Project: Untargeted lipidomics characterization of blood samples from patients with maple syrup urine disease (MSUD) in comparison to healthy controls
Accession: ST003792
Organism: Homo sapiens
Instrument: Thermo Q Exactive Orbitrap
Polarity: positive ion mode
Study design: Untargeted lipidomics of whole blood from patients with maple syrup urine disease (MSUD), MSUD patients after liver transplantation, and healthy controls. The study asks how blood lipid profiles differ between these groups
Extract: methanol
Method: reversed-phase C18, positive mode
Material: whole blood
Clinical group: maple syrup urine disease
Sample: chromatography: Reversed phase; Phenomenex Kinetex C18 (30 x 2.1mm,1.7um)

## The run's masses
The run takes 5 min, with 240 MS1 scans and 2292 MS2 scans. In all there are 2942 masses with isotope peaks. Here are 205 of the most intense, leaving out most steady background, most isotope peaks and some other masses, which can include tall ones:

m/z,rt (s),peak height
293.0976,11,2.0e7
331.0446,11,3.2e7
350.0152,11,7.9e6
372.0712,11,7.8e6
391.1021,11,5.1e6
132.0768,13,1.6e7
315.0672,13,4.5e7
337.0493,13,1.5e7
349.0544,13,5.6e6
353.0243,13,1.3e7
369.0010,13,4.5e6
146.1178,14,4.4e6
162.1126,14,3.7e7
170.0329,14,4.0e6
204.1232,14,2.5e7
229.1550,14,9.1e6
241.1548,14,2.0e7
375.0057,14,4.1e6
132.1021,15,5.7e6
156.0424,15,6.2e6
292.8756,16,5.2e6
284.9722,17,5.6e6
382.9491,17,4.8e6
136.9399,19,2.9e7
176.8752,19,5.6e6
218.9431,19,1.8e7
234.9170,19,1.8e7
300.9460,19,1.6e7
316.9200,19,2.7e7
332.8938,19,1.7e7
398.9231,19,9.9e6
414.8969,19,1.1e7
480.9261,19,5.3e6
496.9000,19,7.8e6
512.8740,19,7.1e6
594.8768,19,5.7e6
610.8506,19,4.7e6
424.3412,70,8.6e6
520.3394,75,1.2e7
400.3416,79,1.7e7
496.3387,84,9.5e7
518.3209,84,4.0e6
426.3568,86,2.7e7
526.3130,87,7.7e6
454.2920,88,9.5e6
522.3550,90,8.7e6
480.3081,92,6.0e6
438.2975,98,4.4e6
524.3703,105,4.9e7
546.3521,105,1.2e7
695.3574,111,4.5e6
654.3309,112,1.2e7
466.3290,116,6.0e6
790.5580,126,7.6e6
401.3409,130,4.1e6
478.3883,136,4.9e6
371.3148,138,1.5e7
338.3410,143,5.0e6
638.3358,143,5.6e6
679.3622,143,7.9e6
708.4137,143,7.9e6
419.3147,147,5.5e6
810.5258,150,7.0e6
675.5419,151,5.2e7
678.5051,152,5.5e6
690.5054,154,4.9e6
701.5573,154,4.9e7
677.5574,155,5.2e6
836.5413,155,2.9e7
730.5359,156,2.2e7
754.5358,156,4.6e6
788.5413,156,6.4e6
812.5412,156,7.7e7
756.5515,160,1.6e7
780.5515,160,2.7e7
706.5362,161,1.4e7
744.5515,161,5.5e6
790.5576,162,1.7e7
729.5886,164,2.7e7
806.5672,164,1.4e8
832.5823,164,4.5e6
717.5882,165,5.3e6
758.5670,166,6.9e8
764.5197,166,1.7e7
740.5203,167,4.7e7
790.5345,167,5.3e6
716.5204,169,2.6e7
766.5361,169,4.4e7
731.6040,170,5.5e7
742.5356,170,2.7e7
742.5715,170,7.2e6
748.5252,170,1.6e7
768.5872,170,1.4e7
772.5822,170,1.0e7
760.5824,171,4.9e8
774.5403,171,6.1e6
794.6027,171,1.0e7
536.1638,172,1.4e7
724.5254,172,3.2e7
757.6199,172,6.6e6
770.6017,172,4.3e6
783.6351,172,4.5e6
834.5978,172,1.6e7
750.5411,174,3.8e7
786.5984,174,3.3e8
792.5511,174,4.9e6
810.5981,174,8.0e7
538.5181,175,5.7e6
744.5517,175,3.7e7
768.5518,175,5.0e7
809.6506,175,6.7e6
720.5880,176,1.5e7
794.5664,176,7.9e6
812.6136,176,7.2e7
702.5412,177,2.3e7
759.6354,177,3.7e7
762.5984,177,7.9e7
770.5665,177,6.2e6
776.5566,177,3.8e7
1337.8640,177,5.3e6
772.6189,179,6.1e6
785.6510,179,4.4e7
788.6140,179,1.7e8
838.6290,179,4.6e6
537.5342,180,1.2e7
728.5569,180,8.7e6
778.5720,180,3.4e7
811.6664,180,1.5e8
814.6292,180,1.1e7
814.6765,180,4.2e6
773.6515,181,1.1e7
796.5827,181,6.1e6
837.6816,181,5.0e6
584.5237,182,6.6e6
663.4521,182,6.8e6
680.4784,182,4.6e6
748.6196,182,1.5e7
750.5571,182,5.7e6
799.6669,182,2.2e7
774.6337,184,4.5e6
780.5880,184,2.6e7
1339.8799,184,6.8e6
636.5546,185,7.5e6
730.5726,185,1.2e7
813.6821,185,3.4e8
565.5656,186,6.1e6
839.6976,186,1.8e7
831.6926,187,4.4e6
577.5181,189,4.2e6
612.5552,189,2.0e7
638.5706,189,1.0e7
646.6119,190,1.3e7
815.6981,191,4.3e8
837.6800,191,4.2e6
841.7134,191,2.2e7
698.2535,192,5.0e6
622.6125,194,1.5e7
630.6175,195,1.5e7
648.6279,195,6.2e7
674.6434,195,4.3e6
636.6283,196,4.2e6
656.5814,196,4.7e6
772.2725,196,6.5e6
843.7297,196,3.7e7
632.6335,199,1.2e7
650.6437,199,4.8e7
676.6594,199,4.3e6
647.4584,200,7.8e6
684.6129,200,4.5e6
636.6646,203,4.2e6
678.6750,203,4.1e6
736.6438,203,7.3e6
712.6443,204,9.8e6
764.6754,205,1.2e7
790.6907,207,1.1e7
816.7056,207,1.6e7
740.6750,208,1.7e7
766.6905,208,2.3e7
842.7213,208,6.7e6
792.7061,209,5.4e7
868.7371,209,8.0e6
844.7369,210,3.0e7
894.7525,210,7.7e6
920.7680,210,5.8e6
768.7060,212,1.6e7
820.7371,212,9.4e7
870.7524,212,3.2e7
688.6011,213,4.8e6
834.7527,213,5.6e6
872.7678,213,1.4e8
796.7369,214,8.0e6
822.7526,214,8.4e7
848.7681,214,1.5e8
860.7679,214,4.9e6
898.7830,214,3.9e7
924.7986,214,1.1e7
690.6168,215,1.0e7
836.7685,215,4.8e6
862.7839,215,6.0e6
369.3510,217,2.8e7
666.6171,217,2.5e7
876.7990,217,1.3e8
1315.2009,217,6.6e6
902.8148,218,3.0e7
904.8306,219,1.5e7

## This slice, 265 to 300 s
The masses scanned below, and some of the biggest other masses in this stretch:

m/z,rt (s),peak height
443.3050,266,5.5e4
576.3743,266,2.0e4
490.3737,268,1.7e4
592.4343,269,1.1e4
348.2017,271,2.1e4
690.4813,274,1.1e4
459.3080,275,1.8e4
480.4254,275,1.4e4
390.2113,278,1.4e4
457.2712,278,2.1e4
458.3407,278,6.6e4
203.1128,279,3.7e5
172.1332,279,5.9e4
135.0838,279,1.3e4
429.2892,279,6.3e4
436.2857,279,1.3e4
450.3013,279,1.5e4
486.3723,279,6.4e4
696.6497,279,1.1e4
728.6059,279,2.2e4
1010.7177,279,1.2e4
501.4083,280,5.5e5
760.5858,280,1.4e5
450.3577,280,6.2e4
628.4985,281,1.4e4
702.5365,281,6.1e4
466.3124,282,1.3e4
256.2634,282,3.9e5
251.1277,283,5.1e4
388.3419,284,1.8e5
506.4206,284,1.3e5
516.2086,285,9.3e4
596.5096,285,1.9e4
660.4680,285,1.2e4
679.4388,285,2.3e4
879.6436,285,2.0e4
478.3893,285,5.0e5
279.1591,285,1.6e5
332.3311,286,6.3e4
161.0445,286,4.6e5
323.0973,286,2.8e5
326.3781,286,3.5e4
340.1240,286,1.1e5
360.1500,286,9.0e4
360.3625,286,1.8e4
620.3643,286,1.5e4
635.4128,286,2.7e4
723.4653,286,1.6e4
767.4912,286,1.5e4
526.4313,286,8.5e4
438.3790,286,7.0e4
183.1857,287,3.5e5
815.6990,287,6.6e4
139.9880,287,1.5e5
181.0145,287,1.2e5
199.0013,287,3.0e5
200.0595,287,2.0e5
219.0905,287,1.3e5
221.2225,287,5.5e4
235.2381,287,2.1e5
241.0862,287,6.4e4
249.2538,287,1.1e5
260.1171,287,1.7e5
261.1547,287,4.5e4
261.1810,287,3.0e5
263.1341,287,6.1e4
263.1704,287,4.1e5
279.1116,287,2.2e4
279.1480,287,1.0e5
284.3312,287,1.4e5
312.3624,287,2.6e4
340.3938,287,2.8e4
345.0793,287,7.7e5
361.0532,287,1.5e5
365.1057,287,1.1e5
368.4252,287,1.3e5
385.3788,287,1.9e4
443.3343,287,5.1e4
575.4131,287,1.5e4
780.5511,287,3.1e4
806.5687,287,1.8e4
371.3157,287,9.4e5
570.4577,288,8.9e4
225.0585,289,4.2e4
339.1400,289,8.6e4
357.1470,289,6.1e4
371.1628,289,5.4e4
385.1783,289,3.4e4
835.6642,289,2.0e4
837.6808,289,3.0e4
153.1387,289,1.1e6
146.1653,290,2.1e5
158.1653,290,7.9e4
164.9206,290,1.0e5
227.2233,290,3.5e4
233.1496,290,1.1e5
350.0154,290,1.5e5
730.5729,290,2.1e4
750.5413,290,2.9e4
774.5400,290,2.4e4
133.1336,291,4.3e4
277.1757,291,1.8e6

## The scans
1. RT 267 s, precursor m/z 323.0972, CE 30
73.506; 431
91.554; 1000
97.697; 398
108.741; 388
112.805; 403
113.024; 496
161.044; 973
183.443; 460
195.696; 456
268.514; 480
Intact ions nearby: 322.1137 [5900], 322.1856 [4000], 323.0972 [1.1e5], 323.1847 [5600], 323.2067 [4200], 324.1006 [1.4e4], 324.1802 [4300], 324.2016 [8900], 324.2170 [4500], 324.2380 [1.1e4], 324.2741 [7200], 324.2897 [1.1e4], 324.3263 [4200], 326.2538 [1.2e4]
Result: Tentative composition C12H19O10+. This scan alone may not settle the call. Much of the strong signal is not assigned to this ion.

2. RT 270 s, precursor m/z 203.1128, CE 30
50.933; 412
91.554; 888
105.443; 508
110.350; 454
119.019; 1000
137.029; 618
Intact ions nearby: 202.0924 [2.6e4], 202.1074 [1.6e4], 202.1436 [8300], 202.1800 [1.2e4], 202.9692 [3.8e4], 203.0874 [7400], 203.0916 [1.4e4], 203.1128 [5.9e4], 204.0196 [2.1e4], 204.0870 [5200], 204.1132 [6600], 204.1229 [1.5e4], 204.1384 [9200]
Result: Likely magnesium adduct ion: MgC8H19O4+. This scan alone may not settle the call. Confidence 0.78. The spectrum may be mixed.

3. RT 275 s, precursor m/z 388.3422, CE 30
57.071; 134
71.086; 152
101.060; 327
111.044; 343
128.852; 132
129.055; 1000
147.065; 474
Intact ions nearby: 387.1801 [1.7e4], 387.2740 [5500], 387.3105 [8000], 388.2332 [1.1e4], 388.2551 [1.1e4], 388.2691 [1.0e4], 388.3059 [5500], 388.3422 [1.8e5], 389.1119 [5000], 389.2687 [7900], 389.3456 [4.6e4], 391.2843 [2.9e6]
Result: C22H42O4, seen as [M+NH4]+; assigned to Di(2-ethylhexyl) adipate, CCCCC(CC)COC(=O)CCCCC(=O)OCC(CC)CCCC. Confidence 0.93.
Peak assignments:
  147.065 = C6H11O4+
  129.055 = C6H9O3+
  111.044 = C6H7O2+
  101.060 = C5H9O2+
  71.086 = C5H11+
  57.071 = C4H9+
Chance of each structure for C22H42O4 [M+NH4]+:
  0.93 Di(2-ethylhexyl) adipate, CCCCC(CC)COC(=O)CCCCC(=O)OCC(CC)CCCC
  0.07 something else

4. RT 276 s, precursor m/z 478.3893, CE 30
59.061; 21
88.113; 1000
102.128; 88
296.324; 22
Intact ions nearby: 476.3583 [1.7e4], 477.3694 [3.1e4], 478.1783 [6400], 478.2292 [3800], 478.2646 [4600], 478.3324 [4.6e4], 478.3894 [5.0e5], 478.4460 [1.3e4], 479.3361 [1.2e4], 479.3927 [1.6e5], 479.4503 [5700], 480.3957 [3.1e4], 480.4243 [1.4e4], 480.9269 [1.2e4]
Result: The ion is C29H52NO4+. Confidence 0.97.
Peak assignments:
  102.128 = C6H16N+
  88.113 = C5H14N+

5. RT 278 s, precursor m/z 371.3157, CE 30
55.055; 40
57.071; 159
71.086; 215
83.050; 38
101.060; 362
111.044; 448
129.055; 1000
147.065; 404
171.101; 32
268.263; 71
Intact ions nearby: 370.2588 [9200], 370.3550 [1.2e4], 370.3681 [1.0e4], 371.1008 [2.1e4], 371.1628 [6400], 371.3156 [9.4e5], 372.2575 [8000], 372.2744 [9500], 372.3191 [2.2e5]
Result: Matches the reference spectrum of Di(2-ethylhexyl) adipate. Formula C22H42O4, ion [M+H]+, structure CCCCC(CC)COC(=O)CCCCC(=O)OCC(CC)CCCC. Class: Lipids and lipid-like molecules / Fatty Acyls.
Peak assignments:
  147.065 = C6H11O4+
  129.055 = C6H9O3+
  111.044 = C6H7O2+
  101.060 = C5H9O2+
  83.050 = C5H7O+
  71.086 = C5H11+
  57.071 = C4H9+
  55.055 = C4H7+

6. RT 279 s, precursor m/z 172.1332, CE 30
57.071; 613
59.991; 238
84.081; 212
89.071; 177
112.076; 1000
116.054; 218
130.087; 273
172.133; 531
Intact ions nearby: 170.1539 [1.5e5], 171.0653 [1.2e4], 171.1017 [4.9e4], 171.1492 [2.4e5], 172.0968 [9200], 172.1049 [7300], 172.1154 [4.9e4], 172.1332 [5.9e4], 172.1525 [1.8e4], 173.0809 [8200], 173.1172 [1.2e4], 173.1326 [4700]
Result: C9H18NO2+; most likely C9H17NO2 as [M+H]+. No structure assigned. Confidence 0.72. The spectrum may be mixed.
Peak assignments:
  172.133 = C9H18NO2+ (precursor)
  130.087 = C6H12NO2+ (loss of C3H6)
  112.076 = C6H10NO+ (loss of C3H8O)
  84.081 = C5H10N+ (loss of C4H8O2)
  57.071 = C4H9+

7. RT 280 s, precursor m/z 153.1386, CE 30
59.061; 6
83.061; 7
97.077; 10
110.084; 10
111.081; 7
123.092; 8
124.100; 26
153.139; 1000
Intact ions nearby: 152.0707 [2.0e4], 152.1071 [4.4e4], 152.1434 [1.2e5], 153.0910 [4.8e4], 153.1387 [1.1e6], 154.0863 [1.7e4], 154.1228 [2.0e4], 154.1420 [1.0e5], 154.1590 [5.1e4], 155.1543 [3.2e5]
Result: The ion is C9H17N2+. Confidence 0.97.
Peak assignments:
  153.139 = C9H17N2+ (precursor)
  123.092 = C7H11N2+ (loss of C2H6)
  97.077 = C5H9N2+ (loss of C4H8)
  83.061 = C4H7N2+ (loss of C5H10)
  59.061 = C2H7N2+ (loss of C7H10)

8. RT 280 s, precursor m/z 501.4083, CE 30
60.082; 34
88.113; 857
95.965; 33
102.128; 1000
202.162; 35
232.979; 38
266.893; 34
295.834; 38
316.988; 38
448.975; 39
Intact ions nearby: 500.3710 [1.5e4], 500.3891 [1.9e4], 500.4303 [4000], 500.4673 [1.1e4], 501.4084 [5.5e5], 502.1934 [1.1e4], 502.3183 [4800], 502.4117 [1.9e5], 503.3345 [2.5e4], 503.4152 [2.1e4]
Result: Ranked ion formulas (unconfirmed): C28H57N2O3S+ 0.08.

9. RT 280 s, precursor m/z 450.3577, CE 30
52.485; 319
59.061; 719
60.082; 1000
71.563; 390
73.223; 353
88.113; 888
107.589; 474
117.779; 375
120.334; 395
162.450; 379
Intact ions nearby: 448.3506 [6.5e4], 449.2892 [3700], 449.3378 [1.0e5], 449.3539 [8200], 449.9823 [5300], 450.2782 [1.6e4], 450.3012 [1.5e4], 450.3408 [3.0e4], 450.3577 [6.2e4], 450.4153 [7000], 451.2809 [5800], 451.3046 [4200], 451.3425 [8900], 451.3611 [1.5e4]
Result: Tentative composition C27H48NO4+. Another ion of the same compound would help confirm this. Much of the strong signal is not assigned to this ion. The spectrum may be mixed.

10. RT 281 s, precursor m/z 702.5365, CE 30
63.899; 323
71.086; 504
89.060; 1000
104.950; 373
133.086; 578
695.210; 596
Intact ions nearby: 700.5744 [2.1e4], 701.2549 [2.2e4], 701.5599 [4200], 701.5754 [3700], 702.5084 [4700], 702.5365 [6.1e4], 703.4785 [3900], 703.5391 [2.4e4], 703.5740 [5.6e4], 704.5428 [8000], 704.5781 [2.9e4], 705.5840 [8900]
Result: Tentative composition C35H76NO12+. This scan alone may not settle the call. Confidence 0.70.
Peak assignments:
  133.086 = C6H13O3+
  89.060 = C4H9O2+
  71.086 = C5H11+

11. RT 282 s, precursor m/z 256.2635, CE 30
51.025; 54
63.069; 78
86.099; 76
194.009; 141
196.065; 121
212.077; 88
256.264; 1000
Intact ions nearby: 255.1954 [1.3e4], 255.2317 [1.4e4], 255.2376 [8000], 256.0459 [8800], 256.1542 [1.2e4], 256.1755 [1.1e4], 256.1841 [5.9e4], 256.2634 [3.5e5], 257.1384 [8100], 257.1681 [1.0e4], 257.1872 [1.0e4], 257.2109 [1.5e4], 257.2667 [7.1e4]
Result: The ion is C16H34NO+. This scan alone may not settle the call.

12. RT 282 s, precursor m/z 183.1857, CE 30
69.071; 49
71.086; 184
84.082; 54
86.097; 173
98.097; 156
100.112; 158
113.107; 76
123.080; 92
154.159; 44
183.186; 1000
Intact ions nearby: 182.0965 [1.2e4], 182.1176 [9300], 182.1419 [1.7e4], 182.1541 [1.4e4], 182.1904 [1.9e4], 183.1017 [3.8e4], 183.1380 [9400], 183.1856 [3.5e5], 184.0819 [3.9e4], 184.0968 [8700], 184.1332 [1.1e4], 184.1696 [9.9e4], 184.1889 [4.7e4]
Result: The ion is C11H23N2+. Confidence 0.95.
Peak assignments:
  183.186 = C11H23N2+ (precursor)
  154.159 = C10H20N+ (loss of CH3N)
  113.107 = C6H13N2+ (loss of C5H10)
  100.112 = C6H14N+ (loss of C5H9N)
  98.097 = C6H12N+ (loss of C5H11N)
  86.097 = C5H12N+ (loss of C6H11N)
  84.082 = C5H10N+ (loss of C6H13N)
  71.086 = C5H11+
  69.071 = C5H9+
Chance of each structure for C11H22N2 [M+H]+:
  0.10 N,N'-dipentylmethanediimine, CCCCCN=C=NCCCCC
  0.90 something else

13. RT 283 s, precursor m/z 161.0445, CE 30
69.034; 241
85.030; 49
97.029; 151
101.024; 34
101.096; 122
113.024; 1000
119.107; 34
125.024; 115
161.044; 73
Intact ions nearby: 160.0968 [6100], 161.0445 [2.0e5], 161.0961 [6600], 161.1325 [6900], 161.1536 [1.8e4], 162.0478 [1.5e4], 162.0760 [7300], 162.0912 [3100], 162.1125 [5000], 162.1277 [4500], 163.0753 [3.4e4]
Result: This mass peaks at the same time as that of scan 1, whose fragments include this mass, so it may be a piece formed before the scan. From this scan alone: Tentative composition C6H9O5+. Confidence 0.88.
Peak assignments:
  161.044 = C6H9O5+ (precursor)
  125.024 = C6H5O3+ (loss of 2 H2O)
  113.024 = C5H5O3+ (loss of CH4O2)
  97.029 = C5H5O2+ (loss of CH2O2 + H2O)
  85.030 = C4H5O2+ (loss of C2H4O3)
  69.034 = C4H5O+ (loss of C2H4O4)
Chance of each structure for C6H8O5 [M+H]+:
  0.13 2-(1,2-dihydroxyethyl)-4-hydroxy-2H-furan-5-one, O=C1OC(C(O)CO)C=C1O
  0.05 2-[(1S)-1,2-dihydroxyethyl]-3-hydroxy-2H-furan-5-one, O=C1C=C(O)C(C(O)CO)O1
  0.82 something else

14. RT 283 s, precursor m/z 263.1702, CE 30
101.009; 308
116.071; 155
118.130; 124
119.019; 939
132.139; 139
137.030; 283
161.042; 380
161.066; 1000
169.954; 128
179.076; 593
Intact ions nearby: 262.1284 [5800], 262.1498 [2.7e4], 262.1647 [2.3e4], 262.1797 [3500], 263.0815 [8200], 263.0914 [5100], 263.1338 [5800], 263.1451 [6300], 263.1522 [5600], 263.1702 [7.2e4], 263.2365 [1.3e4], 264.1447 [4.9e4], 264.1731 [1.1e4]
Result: No confident match or formula.

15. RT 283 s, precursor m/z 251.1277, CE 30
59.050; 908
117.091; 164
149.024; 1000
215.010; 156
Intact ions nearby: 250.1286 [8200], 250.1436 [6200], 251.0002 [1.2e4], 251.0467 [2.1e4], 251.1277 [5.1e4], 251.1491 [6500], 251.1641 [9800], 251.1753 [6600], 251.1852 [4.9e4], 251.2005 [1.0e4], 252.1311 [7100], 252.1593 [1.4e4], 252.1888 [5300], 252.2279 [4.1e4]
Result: Tentative composition C14H19O4+. Confidence 0.60. Likely class: Benzene and substituted derivatives. The spectrum may be mixed.
Peak assignments:
  149.024 = C8H5O3+
  117.091 = C6H13O2+
  59.050 = C3H7O+
Chance of each structure for C14H18O4 [M+H]+:
  0.09 Monohexyl Phthalate, CCCCCCOC(=O)c1ccccc1C(=O)O
  0.04 Dipropyl phthalate, CCCOC(=O)c1ccccc1C(=O)OCCC
  0.03 Diisopropyl phthalate, CC(C)OC(=O)c1ccccc1C(=O)OC(C)C
  0.84 something else

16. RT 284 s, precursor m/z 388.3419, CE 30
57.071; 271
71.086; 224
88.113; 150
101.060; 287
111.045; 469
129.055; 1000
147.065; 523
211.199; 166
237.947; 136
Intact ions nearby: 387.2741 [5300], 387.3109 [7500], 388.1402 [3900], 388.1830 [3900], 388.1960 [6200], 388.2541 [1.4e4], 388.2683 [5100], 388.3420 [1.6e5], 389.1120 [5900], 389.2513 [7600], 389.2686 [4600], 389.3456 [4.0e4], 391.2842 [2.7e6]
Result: C22H42O4, seen as [M+NH4]+; assigned to Di(2-ethylhexyl) adipate, CCCCC(CC)COC(=O)CCCCC(=O)OCC(CC)CCCC. Confidence 0.91.
Peak assignments:
  147.065 = C6H11O4+
  129.055 = C6H9O3+
  111.045 = C6H7O2+
  101.060 = C5H9O2+
  71.086 = C5H11+
  57.071 = C4H9+
Chance of each structure for C22H42O4 [M+NH4]+:
  0.91 Di(2-ethylhexyl) adipate, CCCCC(CC)COC(=O)CCCCC(=O)OCC(CC)CCCC
  0.09 something else

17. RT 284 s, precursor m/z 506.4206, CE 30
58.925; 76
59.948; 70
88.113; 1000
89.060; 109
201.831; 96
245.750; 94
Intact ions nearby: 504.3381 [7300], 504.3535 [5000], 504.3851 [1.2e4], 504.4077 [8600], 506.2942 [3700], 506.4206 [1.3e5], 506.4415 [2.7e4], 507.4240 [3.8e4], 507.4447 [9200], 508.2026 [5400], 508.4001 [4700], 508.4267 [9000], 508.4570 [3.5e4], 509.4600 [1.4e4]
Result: Ranked ion formulas (unconfirmed): C31H56NO4+ 0.50.

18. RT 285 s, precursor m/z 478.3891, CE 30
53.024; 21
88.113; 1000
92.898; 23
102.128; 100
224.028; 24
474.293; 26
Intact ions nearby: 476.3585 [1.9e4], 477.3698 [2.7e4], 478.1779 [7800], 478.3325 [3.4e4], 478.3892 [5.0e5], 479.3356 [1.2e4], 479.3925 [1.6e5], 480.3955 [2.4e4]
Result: The ion is C29H52NO4+. Confidence 0.97.
Peak assignments:
  102.128 = C6H16N+
  88.113 = C5H14N+

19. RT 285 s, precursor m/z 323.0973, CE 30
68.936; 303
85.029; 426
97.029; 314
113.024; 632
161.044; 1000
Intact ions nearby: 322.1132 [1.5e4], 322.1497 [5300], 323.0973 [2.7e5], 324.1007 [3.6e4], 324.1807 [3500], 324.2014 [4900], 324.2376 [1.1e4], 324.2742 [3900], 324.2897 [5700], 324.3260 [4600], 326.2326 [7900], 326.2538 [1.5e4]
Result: The ion is C12H19O10+. Confidence 0.91.
Peak assignments:
  161.044 = C6H9O5+
  113.024 = C5H5O3+
  97.029 = C5H5O2+
  85.029 = C4H5O2+

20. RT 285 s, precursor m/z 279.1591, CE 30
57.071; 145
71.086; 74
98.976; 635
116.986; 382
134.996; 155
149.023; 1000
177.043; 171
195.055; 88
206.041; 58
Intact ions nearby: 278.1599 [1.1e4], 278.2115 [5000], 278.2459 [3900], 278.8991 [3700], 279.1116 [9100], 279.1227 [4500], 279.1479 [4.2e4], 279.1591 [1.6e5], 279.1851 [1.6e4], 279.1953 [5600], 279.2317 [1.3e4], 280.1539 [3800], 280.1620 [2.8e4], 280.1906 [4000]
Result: C16H23O4+; most likely C16H22O4 as [M+H]+. No structure assigned. Much of the strong signal is not assigned to this ion.

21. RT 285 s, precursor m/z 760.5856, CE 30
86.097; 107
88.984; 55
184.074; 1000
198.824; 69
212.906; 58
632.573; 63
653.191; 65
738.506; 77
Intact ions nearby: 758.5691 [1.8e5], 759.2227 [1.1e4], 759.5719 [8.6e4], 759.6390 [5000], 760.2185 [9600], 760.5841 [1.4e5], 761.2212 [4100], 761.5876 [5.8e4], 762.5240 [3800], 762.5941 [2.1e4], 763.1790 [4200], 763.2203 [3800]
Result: PC 34:1, C42H82NO8P, [M+H]+; phosphatidylcholine by its class-specific fragments. Sum composition; the individual chains are not resolved.
Peak assignments:
  184.074 = C5H15NO4P+
  86.097 = C5H12N+

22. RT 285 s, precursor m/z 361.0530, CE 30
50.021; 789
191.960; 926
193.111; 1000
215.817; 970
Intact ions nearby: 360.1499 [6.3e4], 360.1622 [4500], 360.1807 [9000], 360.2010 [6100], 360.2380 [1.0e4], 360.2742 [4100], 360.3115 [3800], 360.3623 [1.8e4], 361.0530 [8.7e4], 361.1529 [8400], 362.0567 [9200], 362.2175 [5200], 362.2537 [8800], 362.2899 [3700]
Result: This mass peaks at the same time as that of scan 1, and together they fit one molecule, C12H18O10, as [M+H]+ there and [M+K]+ here. The ion is then C12H18KO10+.

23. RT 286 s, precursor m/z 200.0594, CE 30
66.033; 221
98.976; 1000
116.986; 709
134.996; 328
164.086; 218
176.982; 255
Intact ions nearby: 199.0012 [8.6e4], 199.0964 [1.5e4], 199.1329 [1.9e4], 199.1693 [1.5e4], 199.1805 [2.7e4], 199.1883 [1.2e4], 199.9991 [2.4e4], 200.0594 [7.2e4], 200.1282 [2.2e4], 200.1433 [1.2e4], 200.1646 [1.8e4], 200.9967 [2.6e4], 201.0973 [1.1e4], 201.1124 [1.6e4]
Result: Likely calcium adduct ion: CaC7H14NO3+. Confidence 0.78. The spectrum may be mixed.

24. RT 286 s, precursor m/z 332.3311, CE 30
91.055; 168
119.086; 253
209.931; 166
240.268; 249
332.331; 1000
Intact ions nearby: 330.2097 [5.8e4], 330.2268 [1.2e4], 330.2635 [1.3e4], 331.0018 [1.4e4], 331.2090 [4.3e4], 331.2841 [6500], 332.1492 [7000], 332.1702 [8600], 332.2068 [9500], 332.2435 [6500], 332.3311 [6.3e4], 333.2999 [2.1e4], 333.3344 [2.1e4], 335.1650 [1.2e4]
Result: Likely Benzyl-dimethyl-tetradecylammonium, CCCCCCCCCCCCCC[N+](C)(C)Cc1ccccc1 or a close isomer (C23H42N, [M]+). Confidence 0.84. Likely class: Benzene and substituted derivatives.
Peak assignments:
  332.331 = C23H42N+ (precursor)
  119.086 = C9H11+
  91.055 = C7H7+
Chance of each structure for C23H42N [M]+:
  0.48 Benzyl-dimethyl-tetradecylammonium, CCCCCCCCCCCCCC[N+](C)(C)Cc1ccccc1
  0.05 benzyl-ethyl-methyl-tridecylazanium, CCCCCCCCCCCCC[N+](C)(CC)Cc1ccccc1
  0.47 something else

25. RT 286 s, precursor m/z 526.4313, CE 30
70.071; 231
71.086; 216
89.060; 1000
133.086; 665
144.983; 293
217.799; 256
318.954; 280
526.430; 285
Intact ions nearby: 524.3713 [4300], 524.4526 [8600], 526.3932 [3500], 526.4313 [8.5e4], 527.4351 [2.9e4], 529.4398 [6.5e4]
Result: Tentatively CCCCCCCCCCCCCOCCOCCOCCOCCOCCOCCOCCO or a related isomer (C27H56O8, [M+NH4]+). Confidence 0.65. Likely class: Organooxygen compounds. This scan alone may not settle the call.
Peak assignments:
  526.430 = C27H60NO8+ (precursor)
  71.086 = C5H11+

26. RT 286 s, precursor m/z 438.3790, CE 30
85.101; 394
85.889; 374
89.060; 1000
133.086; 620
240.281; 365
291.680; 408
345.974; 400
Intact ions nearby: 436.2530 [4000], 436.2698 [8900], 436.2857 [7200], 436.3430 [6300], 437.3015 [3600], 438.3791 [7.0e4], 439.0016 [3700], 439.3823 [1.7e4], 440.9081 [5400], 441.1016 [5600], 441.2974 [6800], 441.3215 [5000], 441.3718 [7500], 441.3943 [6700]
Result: C23H52NO6+; most likely C23H48O6 as [M+NH4]+. No structure assigned. Confidence 0.92. Likely class: Organooxygen compounds. This scan alone may not settle the call.
Peak assignments:
  85.101 = C6H13+

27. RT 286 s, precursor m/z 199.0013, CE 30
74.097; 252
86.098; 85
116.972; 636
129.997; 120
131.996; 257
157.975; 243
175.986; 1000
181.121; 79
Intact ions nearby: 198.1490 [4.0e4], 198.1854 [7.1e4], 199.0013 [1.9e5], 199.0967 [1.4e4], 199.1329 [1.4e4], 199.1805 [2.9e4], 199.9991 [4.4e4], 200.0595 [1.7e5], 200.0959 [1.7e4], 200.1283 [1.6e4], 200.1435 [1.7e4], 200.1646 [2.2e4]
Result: Likely inorganic or metal-containing ion. Confidence 0.80.

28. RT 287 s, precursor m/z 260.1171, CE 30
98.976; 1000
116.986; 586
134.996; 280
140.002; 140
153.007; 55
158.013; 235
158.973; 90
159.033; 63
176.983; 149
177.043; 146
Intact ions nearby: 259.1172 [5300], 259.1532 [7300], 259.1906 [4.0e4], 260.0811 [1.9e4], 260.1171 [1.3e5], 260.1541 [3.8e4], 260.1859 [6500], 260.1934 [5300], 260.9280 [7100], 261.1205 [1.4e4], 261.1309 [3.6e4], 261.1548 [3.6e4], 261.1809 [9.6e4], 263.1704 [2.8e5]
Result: Likely calcium adduct ion: CaC10H22NO4+. Confidence 0.93.

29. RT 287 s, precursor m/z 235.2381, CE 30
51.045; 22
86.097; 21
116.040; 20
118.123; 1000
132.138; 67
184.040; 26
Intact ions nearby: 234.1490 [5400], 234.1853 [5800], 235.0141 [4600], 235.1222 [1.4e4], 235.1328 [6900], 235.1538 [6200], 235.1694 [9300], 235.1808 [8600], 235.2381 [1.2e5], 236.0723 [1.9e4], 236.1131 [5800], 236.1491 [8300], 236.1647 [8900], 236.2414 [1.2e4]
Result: Tentative composition C12H31N2O2+. This scan alone may not settle the call. Confidence 0.79.
Peak assignments:
  118.123 = C6H16NO+

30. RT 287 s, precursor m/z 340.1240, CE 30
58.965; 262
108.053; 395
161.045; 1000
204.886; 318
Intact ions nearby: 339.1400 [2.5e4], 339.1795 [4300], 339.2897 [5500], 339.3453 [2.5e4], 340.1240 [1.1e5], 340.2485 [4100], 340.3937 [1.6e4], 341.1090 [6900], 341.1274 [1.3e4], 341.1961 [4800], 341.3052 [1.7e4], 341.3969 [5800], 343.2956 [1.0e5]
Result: Tentative composition C12H22NO10+. Another ion of the same compound would help confirm this. Confidence 0.86.
Peak assignments:
  161.045 = C6H9O5+

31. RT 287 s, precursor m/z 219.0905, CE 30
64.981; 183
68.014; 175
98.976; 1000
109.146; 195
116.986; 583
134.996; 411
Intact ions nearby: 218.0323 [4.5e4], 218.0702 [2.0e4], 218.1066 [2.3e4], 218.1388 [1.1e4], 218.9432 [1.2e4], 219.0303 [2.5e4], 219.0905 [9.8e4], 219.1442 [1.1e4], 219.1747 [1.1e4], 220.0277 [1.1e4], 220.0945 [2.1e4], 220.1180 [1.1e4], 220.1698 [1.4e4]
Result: Likely calcium adduct ion: CaC8H19O4+. This scan alone may not settle the call. Confidence 0.90. The spectrum may be mixed.

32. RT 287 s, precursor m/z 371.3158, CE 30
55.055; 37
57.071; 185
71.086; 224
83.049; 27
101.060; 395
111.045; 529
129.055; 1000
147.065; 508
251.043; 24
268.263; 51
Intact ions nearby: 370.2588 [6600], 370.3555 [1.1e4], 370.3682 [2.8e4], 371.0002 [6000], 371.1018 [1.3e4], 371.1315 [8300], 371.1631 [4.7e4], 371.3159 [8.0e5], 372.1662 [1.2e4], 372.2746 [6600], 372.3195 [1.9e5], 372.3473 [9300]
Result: C22H42O4, seen as [M+H]+. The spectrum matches Di(2-ethylhexyl) adipate, CCCCC(CC)COC(=O)CCCCC(=O)OCC(CC)CCCC (MSI level 2). Class: Lipids and lipid-like molecules > Fatty Acyls.
Peak assignments:
  147.065 = C6H11O4+
  129.055 = C6H9O3+
  111.045 = C6H7O2+
  101.060 = C5H9O2+
  83.049 = C5H7O+
  71.086 = C5H11+
  57.071 = C4H9+
  55.055 = C4H7+

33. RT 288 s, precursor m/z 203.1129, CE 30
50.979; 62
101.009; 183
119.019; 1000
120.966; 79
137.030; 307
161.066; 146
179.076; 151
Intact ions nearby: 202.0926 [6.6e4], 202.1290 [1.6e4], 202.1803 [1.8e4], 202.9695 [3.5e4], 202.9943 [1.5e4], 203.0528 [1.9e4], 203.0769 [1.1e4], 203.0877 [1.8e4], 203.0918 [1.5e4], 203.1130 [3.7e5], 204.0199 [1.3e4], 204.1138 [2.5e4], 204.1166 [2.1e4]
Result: Likely magnesium adduct ion: MgC8H19O4+. Confidence 0.80.

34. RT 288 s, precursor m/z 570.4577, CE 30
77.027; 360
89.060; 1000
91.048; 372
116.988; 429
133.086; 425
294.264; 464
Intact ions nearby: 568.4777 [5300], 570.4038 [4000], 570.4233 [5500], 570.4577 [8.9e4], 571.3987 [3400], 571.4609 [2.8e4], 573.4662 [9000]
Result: The ion is C29H64NO9+. Confidence 0.96. Likely class: Organooxygen compounds. This scan alone may not settle the call.
Peak assignments:
  133.086 = C6H13O3+
  89.060 = C4H9O2+

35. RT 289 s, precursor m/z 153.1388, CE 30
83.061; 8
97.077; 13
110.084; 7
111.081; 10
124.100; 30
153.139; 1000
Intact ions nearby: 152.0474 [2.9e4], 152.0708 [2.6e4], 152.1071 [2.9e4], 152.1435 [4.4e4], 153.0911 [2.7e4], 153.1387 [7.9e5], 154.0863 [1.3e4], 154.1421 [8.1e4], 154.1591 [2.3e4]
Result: The ion is C9H17N2+. Confidence 0.99.
Peak assignments:
  153.139 = C9H17N2+ (precursor)
  97.077 = C5H9N2+ (loss of C4H8)
  83.061 = C4H7N2+ (loss of C5H10)

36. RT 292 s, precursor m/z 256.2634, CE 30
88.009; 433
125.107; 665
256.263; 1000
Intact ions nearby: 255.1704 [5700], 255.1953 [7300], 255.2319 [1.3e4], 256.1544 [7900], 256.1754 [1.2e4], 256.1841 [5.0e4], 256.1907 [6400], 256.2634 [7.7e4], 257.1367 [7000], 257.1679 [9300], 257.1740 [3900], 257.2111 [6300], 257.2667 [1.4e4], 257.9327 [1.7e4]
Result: The ion is C16H34NO+. This scan alone may not settle the call. The spectrum may be mixed.

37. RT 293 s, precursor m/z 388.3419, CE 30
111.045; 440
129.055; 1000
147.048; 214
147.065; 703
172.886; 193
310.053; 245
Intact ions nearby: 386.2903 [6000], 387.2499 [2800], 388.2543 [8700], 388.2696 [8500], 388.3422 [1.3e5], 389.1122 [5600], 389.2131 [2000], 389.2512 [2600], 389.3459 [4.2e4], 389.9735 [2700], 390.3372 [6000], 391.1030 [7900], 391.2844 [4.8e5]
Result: [M+NH4]+ of C22H42O4, probably Di(2-ethylhexyl) adipate, CCCCC(CC)COC(=O)CCCCC(=O)OCC(CC)CCCC. Confidence 0.88. Likely class: Fatty Acyls.
Peak assignments:
  147.065 = C6H11O4+
  129.055 = C6H9O3+
  111.045 = C6H7O2+
Chance of each structure for C22H42O4 [M+NH4]+:
  0.88 Di(2-ethylhexyl) adipate, CCCCC(CC)COC(=O)CCCCC(=O)OCC(CC)CCCC
  0.12 something else

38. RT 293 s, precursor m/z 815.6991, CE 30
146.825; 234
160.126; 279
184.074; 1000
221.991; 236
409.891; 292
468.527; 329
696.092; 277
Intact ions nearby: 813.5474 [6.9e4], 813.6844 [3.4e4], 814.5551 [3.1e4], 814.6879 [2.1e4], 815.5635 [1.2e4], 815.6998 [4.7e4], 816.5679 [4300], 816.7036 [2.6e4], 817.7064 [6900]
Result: SM 42:1;O2, C47H95N2O6P, [M+H]+; sphingomyelin by its class-specific fragments. Only the total of carbons and double bonds is known.
Peak assignments:
  184.074 = C5H15NO4P+

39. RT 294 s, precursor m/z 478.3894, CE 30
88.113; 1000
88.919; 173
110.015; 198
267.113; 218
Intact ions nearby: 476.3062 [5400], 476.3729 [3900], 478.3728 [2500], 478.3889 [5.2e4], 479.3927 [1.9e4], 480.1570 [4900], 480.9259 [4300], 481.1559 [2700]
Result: The ion is C29H52NO4+. This scan alone may not settle the call. Confidence 0.95.
Peak assignments:
  88.113 = C5H14N+

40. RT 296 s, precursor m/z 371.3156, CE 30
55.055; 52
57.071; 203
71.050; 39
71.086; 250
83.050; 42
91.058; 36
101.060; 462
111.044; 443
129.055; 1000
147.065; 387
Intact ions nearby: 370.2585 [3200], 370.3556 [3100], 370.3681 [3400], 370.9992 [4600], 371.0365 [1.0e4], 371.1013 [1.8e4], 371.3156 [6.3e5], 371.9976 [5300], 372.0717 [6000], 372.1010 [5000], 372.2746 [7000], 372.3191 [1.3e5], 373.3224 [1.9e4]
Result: Level 2: Di(2-ethylhexyl) adipate | C22H42O4 | [M+H]+ | C(OC(=O)CCCCC(=O)OCC(CC)CCCC)C(CC)CCCC. (Lipids and lipid-like molecules / Fatty Acyls).
Peak assignments:
  147.065 = C6H11O4+
  129.055 = C6H9O3+
  111.044 = C6H7O2+
  101.060 = C5H9O2+
  83.050 = C5H7O+
  71.086 = C5H11+
  57.071 = C4H9+
  55.055 = C4H7+

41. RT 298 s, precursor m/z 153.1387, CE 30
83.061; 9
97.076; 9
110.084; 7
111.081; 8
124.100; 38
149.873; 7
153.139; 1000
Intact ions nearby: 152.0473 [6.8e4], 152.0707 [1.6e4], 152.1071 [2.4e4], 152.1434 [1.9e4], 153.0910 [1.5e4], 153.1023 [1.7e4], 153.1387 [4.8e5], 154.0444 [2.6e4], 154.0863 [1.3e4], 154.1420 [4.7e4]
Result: The ion is C9H17N2+. Confidence 0.99.
Peak assignments:
  153.139 = C9H17N2+ (precursor)
  97.076 = C5H9N2+ (loss of C4H8)
  83.061 = C4H7N2+ (loss of C5H10)

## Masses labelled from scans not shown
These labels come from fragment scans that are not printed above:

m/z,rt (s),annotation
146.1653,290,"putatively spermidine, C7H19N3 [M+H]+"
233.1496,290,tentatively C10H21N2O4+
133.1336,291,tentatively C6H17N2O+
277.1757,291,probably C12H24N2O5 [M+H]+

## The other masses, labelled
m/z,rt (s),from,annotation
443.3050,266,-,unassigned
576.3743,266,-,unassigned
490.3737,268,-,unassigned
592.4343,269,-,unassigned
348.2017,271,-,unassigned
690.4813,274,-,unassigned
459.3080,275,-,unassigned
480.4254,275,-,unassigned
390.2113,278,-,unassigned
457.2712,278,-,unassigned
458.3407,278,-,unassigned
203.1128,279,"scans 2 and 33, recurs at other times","probably a magnesium adduct ion (perhaps background, or a peak's tail)"
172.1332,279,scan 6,probably C9H17NO2 [M+H]+ (the spectrum may be mixed)
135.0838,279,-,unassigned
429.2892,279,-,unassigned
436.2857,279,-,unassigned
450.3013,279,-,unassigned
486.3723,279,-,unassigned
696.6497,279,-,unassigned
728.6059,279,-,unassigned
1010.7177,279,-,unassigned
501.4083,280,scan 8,unassigned
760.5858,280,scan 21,"PC 34:1, C42H82NO8P [M+H]+"
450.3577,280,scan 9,tentatively C27H48NO4+ (the spectrum may be mixed)
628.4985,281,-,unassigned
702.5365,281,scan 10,tentatively C35H76NO12+
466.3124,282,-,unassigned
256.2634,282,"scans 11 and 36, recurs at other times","probably C16H34NO+ (perhaps background, or a peak's tail)"
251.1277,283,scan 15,tentatively C14H19O4+ (the spectrum may be mixed)
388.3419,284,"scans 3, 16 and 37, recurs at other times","Di(2-ethylhexyl) adipate, C22H42O4 [M+NH4]+, usually a lab contaminant (perhaps background, or a peak's tail)"
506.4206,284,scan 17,unassigned
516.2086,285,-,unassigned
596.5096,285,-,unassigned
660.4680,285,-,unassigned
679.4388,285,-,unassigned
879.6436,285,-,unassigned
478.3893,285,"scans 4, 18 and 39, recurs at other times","C29H52NO4+ (perhaps background, or a peak's tail)"
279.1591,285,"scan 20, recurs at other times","probably C16H22O4 [M+H]+ (the spectrum may be mixed) (perhaps background, or a peak's tail)"
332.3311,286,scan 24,"likely Benzyl-dimethyl-tetradecylammonium or an isomer, C23H42N [M]+, usually a lab contaminant"
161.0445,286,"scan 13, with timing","C6H9O5+, probably an in-source fragment of the molecule that gives 323.0973 (tentatively C12H18O10)"
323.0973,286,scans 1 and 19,"tentatively C12H19O10+ (the spectrum may be mixed), which with 345.0793, 361.0532 and 161.0445 fits [M+H]+ of C12H18O10"
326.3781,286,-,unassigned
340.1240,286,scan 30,tentatively C12H22NO10+
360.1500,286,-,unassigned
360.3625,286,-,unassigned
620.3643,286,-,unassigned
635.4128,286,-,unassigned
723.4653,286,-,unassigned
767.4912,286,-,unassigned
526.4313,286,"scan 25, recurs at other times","tentatively CCCCCCCCCCCCCOCCOCCOCCOCCOCCOCCOCCO or an isomer, C27H56O8 [M+NH4]+, usually a lab contaminant (perhaps background, or a peak's tail)"
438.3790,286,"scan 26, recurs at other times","probably C23H48O6 [M+NH4]+ (perhaps background, or a peak's tail)"
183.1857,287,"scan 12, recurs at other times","C11H23N2+ (perhaps background, or a peak's tail)"
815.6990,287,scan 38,"SM 42:1;O2, C47H95N2O6P [M+H]+"
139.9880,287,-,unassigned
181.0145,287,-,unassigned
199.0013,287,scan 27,probably an inorganic or metal-containing ion
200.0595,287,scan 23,probably a calcium adduct ion
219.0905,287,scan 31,probably a calcium adduct ion
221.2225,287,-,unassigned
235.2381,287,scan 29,tentatively C12H31N2O2+
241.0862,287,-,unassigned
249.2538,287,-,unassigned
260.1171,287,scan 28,probably a calcium adduct ion
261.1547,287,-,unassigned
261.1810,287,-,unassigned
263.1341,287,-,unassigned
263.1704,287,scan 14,unassigned
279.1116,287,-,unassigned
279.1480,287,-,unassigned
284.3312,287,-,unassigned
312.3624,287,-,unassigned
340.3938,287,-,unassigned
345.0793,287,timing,probably [M+Na]+ of the molecule that gives 323.0973 (tentatively C12H18O10)
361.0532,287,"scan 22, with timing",probably [M+K]+ of the molecule that gives 323.0973 (tentatively C12H18O10)
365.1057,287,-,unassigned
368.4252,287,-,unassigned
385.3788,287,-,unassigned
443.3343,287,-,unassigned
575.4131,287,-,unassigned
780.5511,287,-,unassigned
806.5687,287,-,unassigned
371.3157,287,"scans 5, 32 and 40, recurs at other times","putatively Di(2-ethylhexyl) adipate, C22H42O4 [M+H]+, usually a lab contaminant (perhaps background, or a peak's tail)"
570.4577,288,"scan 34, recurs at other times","probably C29H64NO9+ (perhaps background, or a peak's tail)"
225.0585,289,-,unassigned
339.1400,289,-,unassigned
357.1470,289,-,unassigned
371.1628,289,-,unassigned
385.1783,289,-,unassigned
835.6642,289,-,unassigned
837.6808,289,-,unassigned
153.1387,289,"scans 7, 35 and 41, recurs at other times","C9H17N2+ (perhaps background, or a peak's tail)"
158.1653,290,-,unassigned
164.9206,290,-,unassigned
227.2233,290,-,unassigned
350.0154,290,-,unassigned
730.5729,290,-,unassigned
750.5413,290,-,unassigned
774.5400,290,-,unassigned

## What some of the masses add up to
- At 286 s, 4 masses probably come from one molecule, C12H18O10: 323.0973 [M+H]+, 345.0793 [M+Na]+, 361.0532 [M+K]+ and 161.0445 fragment.